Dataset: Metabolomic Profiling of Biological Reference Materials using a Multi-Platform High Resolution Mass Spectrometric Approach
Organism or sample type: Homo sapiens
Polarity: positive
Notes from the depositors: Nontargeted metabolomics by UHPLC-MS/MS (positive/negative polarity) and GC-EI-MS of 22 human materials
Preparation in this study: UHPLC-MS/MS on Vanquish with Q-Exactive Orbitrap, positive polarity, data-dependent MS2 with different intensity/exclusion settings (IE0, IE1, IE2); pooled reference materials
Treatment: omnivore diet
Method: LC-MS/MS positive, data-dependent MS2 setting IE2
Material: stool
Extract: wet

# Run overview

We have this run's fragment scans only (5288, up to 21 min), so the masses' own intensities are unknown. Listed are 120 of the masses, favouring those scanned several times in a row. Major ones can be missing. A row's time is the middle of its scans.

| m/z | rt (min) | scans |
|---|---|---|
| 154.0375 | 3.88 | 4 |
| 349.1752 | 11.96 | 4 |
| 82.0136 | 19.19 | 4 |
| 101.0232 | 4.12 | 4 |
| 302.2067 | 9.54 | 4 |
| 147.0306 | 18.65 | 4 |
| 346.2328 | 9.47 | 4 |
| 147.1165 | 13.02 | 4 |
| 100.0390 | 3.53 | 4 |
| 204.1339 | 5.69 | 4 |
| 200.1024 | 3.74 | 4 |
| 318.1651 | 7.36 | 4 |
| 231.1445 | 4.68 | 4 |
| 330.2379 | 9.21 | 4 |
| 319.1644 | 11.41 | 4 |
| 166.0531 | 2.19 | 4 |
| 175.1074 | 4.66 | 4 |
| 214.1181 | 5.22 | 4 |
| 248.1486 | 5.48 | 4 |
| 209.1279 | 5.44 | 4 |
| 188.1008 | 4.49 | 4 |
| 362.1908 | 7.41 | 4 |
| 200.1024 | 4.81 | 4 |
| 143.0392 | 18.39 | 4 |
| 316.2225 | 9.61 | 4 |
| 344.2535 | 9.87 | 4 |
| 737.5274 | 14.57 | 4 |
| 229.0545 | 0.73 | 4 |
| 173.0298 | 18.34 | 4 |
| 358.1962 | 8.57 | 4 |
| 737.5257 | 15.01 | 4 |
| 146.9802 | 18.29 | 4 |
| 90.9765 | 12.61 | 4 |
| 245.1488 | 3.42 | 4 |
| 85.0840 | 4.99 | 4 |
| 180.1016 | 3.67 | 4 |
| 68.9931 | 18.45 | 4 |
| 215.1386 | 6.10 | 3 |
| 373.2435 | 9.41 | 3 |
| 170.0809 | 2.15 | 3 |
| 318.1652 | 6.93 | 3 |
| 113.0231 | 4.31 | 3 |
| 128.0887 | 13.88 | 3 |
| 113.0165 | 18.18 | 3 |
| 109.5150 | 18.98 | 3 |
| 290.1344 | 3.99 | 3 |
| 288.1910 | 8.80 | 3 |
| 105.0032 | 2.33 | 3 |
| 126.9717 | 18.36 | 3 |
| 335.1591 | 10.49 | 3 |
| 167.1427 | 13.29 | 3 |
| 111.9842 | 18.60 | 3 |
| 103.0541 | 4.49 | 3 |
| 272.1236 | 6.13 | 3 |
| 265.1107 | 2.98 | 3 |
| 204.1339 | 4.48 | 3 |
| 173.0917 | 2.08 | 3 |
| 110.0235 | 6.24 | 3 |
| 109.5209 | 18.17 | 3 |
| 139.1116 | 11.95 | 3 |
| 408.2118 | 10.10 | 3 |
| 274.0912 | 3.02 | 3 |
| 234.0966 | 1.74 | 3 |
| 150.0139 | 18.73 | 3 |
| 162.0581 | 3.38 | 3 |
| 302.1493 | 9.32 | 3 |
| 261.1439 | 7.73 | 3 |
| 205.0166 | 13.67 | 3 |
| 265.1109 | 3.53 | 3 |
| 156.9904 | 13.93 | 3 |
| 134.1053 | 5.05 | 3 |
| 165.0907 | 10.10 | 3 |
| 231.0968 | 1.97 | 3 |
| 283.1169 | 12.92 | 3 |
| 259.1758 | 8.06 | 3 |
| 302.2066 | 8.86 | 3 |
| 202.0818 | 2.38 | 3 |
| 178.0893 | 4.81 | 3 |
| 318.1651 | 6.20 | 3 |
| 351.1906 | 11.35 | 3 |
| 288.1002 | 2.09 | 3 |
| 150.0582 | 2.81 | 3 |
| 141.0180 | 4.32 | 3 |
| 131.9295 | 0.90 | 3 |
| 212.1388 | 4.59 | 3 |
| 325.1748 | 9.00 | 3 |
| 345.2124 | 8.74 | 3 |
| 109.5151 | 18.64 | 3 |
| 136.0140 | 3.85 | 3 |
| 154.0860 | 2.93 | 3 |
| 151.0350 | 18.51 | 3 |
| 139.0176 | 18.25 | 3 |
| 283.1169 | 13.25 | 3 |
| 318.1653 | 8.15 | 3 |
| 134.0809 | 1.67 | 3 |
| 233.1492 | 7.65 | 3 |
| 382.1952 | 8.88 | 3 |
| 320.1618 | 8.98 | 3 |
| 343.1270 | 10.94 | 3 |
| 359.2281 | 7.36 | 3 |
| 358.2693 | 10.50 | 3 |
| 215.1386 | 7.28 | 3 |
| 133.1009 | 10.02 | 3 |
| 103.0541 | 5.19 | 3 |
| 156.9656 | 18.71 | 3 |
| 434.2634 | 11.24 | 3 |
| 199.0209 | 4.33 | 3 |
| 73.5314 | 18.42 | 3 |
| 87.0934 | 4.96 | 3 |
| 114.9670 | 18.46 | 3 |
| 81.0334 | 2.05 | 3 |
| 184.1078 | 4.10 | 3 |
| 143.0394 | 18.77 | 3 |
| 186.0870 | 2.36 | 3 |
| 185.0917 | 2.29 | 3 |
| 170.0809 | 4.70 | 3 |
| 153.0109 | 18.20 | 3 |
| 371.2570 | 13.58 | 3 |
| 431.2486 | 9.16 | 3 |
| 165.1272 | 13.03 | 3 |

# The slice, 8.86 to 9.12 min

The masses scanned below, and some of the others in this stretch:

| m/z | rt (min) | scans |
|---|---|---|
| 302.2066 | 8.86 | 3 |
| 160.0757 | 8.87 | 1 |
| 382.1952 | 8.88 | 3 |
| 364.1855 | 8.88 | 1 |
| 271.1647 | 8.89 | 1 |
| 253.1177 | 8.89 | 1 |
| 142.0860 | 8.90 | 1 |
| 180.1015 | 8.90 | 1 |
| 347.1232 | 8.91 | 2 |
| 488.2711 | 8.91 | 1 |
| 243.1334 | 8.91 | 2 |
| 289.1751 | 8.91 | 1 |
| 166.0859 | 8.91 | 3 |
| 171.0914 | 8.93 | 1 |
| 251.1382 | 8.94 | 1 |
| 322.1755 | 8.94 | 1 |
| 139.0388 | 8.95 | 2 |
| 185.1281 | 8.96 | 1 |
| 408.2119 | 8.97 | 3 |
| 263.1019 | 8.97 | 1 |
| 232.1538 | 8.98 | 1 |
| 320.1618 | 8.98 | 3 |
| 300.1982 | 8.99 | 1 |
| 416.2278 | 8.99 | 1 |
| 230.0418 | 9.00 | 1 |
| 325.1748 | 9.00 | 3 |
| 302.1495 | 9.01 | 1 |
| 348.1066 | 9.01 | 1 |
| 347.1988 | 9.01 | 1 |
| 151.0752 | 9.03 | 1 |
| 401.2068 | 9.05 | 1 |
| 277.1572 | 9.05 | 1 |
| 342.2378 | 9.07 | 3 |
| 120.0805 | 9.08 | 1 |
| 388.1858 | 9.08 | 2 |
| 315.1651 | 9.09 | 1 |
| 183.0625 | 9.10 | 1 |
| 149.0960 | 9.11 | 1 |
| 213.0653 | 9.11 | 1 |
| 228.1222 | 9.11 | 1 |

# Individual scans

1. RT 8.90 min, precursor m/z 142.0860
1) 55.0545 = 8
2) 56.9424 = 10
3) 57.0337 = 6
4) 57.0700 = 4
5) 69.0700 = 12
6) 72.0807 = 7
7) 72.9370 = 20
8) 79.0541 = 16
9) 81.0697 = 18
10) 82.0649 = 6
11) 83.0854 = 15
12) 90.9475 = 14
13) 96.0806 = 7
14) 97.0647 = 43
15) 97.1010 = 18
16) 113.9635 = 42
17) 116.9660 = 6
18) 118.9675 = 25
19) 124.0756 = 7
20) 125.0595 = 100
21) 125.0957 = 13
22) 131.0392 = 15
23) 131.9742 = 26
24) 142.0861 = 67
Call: The ion is C7H12NO2+. (p = 0.98)

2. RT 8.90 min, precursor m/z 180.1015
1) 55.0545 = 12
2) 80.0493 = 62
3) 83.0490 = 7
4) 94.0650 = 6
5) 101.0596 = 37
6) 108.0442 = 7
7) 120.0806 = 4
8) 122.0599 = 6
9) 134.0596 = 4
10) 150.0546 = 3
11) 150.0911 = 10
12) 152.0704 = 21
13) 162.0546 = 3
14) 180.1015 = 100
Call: The ion is C10H14NO2+. May be an in-source fragment. (p = 1.00)

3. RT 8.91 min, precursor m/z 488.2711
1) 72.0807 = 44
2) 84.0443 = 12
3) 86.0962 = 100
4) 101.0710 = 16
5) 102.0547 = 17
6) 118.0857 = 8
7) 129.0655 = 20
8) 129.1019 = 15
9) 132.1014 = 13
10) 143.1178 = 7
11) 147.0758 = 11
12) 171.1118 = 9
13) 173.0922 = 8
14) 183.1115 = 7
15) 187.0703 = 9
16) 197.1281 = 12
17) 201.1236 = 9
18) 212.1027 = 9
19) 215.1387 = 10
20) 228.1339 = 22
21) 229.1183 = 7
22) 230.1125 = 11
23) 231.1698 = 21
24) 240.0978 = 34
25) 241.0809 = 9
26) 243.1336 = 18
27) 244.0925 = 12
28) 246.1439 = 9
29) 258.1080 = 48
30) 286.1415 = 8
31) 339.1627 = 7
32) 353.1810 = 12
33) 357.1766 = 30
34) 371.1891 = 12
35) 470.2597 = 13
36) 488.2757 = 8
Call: Likely formula C21H37N5O8 ([M+H]+, ion C21H38N5O8+). (p = 0.94)

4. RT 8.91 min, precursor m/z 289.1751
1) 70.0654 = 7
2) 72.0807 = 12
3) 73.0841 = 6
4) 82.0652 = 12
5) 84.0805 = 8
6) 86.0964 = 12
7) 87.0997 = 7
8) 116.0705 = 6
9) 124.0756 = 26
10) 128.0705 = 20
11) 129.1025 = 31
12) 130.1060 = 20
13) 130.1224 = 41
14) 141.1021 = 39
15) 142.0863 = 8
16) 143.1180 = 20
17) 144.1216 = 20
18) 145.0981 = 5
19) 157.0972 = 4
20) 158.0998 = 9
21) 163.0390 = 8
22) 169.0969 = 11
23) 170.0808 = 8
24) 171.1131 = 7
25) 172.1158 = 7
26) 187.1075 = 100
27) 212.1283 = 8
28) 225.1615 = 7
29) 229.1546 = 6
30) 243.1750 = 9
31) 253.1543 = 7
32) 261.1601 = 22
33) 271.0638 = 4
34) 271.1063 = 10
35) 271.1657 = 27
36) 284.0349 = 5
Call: Likely formula C13H24N2O5 ([M+H]+, ion C13H25N2O5+). (p = 0.90) Class: Carboxylic acids and derivatives.

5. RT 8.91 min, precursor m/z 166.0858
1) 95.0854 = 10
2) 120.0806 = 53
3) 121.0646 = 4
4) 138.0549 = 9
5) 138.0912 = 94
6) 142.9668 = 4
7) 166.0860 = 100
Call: The ion is C9H12NO2+. (p = 1.00)

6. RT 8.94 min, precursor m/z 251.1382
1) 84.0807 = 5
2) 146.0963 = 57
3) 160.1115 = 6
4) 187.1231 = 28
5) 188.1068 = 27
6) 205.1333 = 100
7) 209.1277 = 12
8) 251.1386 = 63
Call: Peaks explained: 205.1333 C12H17N2O+, 188.1068 C12H14NO+, 187.1231 C12H15N2+, 146.0963 C10H12N+. Likely formula C13H18N2O3 ([M+H]+, ion C13H19N2O3+). (p = 0.95)

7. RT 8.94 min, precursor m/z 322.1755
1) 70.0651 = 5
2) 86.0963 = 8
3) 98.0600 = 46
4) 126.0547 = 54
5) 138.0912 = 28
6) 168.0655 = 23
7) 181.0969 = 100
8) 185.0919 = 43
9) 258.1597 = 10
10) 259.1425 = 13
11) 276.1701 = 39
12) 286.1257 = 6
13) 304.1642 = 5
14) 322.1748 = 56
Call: The ion is C16H24N3O4+. (p = 0.99)

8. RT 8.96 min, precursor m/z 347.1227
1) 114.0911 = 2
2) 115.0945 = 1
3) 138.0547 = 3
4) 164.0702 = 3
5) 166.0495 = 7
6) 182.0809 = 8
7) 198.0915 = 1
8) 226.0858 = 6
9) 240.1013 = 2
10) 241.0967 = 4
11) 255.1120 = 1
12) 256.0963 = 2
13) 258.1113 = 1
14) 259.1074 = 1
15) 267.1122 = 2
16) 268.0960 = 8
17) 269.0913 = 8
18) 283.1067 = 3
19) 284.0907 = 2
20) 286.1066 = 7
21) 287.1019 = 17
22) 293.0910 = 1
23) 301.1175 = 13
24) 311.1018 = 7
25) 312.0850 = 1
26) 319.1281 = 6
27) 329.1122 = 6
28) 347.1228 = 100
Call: Fragments: 301.1175 C16H17N2O4+, 287.1019 C15H15N2O4+, 269.0913 C15H13N2O3+, 182.0809 C9H12NO3+. Likely formula C17H18N2O6 ([M+H]+, ion C17H19N2O6+). (p = 0.81)

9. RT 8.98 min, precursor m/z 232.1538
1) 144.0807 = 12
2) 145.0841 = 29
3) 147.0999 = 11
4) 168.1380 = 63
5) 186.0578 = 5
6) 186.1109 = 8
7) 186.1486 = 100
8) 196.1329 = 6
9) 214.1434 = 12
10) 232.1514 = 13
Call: The ion is C11H22NO4+. (p = 1.00) Class: Carboxylic acids and derivatives.

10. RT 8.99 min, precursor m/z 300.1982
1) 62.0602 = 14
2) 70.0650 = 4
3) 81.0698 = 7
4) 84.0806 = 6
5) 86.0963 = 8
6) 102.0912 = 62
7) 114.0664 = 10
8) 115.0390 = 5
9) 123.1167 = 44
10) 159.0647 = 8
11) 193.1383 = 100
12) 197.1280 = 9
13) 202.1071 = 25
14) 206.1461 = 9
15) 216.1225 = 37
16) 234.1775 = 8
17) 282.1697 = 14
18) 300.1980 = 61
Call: By mass alone: 123.1167 C9H15+, 102.0912 C5H12NO+, 86.0963 C5H12N+, 81.0698 C6H9+, 62.0602 C2H8NO+.

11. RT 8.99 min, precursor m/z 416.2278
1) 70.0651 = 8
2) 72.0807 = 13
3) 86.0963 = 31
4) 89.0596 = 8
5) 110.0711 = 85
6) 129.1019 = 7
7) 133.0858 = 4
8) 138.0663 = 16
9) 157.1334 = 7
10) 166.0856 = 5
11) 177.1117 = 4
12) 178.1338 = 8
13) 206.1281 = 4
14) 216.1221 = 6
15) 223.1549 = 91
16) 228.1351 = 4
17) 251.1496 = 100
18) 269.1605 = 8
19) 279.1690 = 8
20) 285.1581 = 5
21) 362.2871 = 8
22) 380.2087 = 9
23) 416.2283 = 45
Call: [M+H]+ of C21H29N5O4; a weak lead is CC(C)CC(NC(=O)C(N)Cc1cnc[nH]1)C(=O)NC(Cc1ccccc1)C(=O)O or something close to it. (p = 0.52). Class: Polypeptides.
Structure candidates for C21H29N5O4 [M+H]+, most likely first:
- 12% CC(C)CC(NC(=O)C(N)Cc1cnc[nH]1)C(=O)NC(Cc1ccccc1)C(=O)O
- 9% CC(C)CC(N)C(=O)NC(Cc1cnc[nH]1)C(=O)NC(Cc1ccccc1)C(=O)O
- 6% CCC(C)C(NC(=O)C(N)Cc1cnc[nH]1)C(=O)NC(Cc1ccccc1)C(=O)O
- 73% none of these

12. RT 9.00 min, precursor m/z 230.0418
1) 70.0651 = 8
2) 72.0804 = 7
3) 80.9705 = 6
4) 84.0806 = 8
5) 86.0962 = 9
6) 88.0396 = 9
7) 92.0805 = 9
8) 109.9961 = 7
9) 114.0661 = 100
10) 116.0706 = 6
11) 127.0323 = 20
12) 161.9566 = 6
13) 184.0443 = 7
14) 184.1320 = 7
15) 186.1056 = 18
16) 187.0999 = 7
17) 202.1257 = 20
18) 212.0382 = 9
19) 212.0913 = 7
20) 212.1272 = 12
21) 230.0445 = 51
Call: By mass alone: 116.0706 C5H10NO2+, 114.0661 C4H8N3O+, 88.0396 C3H6NO2+, 72.0804 C4H10N+, 70.0651 C4H8N+.

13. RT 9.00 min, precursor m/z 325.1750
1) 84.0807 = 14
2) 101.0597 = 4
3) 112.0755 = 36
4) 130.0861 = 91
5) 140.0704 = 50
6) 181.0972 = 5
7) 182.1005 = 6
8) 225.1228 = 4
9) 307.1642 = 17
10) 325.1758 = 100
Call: Fragment formulas: 307.1642 C16H23N2O4+, 181.0972 C9H13N2O2+, 140.0704 C7H10NO2+, 130.0861 C6H12NO2+, 112.0755 C6H10NO+, 84.0807 C5H10N+. Best ion formula, uncertain: C16H25N2O5+. (p = 0.63)

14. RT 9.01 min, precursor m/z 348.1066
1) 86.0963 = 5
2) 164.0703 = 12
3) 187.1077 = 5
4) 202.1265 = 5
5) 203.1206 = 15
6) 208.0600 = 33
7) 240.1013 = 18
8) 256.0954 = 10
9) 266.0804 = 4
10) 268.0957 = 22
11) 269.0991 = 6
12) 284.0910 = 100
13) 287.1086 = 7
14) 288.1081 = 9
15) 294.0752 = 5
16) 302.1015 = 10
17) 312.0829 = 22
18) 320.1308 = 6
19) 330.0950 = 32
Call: Likely formula C17H17NO7 ([M+H]+, ion C17H18NO7+). (p = 0.93)

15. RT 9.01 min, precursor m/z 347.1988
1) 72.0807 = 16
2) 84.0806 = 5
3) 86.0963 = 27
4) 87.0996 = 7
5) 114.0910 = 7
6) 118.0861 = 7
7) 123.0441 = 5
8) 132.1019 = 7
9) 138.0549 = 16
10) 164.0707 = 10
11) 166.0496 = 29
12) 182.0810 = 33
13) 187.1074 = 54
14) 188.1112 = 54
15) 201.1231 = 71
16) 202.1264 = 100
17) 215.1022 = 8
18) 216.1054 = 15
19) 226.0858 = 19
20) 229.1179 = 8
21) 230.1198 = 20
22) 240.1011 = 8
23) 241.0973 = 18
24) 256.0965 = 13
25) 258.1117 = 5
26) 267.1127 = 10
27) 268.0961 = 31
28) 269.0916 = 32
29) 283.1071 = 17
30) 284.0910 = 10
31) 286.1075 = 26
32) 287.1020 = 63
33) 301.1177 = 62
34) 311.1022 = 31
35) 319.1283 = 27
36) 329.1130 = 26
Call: By mass alone: 138.0549 C7H8NO2+, 118.0861 C5H12NO2+, 114.0910 C6H12NO+, 86.0963 C5H12N+, 72.0807 C4H10N+. Commonly read as 86.0963 (leucine or isoleucine immonium), though other structures fit.

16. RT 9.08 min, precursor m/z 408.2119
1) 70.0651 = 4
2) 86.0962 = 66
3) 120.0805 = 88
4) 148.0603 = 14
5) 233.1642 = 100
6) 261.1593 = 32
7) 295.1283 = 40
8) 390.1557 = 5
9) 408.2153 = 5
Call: Likely formula C20H29N3O6 ([M+H]+, ion C20H30N3O6+). (p = 0.99). Class: Polypeptides.
Structure candidates for C20H29N3O6 [M+H]+, most likely first:
- 28% Leu-Phe-Glu, CC(C)CC(N)C(=O)NC(Cc1ccccc1)C(=O)NC(CCC(=O)O)C(=O)O
- 17% Ile-Phe-Glu, CCC(C)C(N)C(=O)NC(Cc1ccccc1)C(=O)NC(CCC(=O)O)C(=O)O
- 55% none of these

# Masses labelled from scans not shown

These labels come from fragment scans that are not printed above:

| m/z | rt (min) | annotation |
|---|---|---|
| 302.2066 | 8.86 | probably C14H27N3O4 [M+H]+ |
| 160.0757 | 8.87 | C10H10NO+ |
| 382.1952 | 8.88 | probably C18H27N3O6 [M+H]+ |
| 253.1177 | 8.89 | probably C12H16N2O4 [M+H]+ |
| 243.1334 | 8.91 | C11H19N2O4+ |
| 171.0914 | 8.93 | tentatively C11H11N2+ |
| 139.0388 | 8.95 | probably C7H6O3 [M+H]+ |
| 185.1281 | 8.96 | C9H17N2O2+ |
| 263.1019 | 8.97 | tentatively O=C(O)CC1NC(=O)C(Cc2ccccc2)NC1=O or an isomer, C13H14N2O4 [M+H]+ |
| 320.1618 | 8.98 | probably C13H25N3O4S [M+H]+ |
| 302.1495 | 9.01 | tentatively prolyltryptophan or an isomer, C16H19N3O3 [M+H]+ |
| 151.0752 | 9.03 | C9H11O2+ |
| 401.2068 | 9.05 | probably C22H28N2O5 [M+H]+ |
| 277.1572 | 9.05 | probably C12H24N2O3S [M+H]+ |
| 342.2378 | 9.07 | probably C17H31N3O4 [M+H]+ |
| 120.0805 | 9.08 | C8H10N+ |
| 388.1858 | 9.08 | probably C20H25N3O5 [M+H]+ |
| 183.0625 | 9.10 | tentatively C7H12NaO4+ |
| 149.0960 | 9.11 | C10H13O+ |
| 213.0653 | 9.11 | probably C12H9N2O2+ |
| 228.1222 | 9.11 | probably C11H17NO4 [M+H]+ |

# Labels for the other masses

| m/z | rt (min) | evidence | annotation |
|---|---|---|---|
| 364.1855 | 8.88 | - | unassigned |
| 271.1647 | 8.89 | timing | probably [M+H-H2O]+ of the molecule that gives 289.1751 (C13H24N2O5) |
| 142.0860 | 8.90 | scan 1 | C7H12NO2+ |
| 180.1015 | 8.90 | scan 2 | C10H14NO2+ |
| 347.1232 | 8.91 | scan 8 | probably C17H18N2O6 [M+H]+ |
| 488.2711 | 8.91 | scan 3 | probably C21H37N5O8 [M+H]+ |
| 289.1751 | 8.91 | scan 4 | probably C13H24N2O5 [M+H]+ |
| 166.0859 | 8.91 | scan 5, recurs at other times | C9H12NO2+ (perhaps background, or a peak's tail) |
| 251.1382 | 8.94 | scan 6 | probably C13H18N2O3 [M+H]+ |
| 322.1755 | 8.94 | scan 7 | C16H24N3O4+ |
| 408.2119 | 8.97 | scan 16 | probably C20H29N3O6 [M+H]+ |
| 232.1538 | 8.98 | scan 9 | C11H22NO4+ |
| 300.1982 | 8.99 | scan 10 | unassigned |
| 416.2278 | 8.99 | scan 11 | tentatively CC(C)CC(NC(=O)C(N)Cc1cnc[nH]1)C(=O)NC(Cc1ccccc1)C(=O)O or an isomer, C21H29N5O4 [M+H]+ |
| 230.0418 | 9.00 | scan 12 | unassigned |
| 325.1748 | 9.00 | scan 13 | tentatively C16H25N2O5+ |
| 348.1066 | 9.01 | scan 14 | probably C17H17NO7 [M+H]+ |
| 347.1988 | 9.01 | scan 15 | unassigned |
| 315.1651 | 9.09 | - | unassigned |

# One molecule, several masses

- At 8.91 min, 2 masses probably come from one molecule, C13H24N2O5: 289.1751 [M+H]+ and 271.1647 [M+H-H2O]+.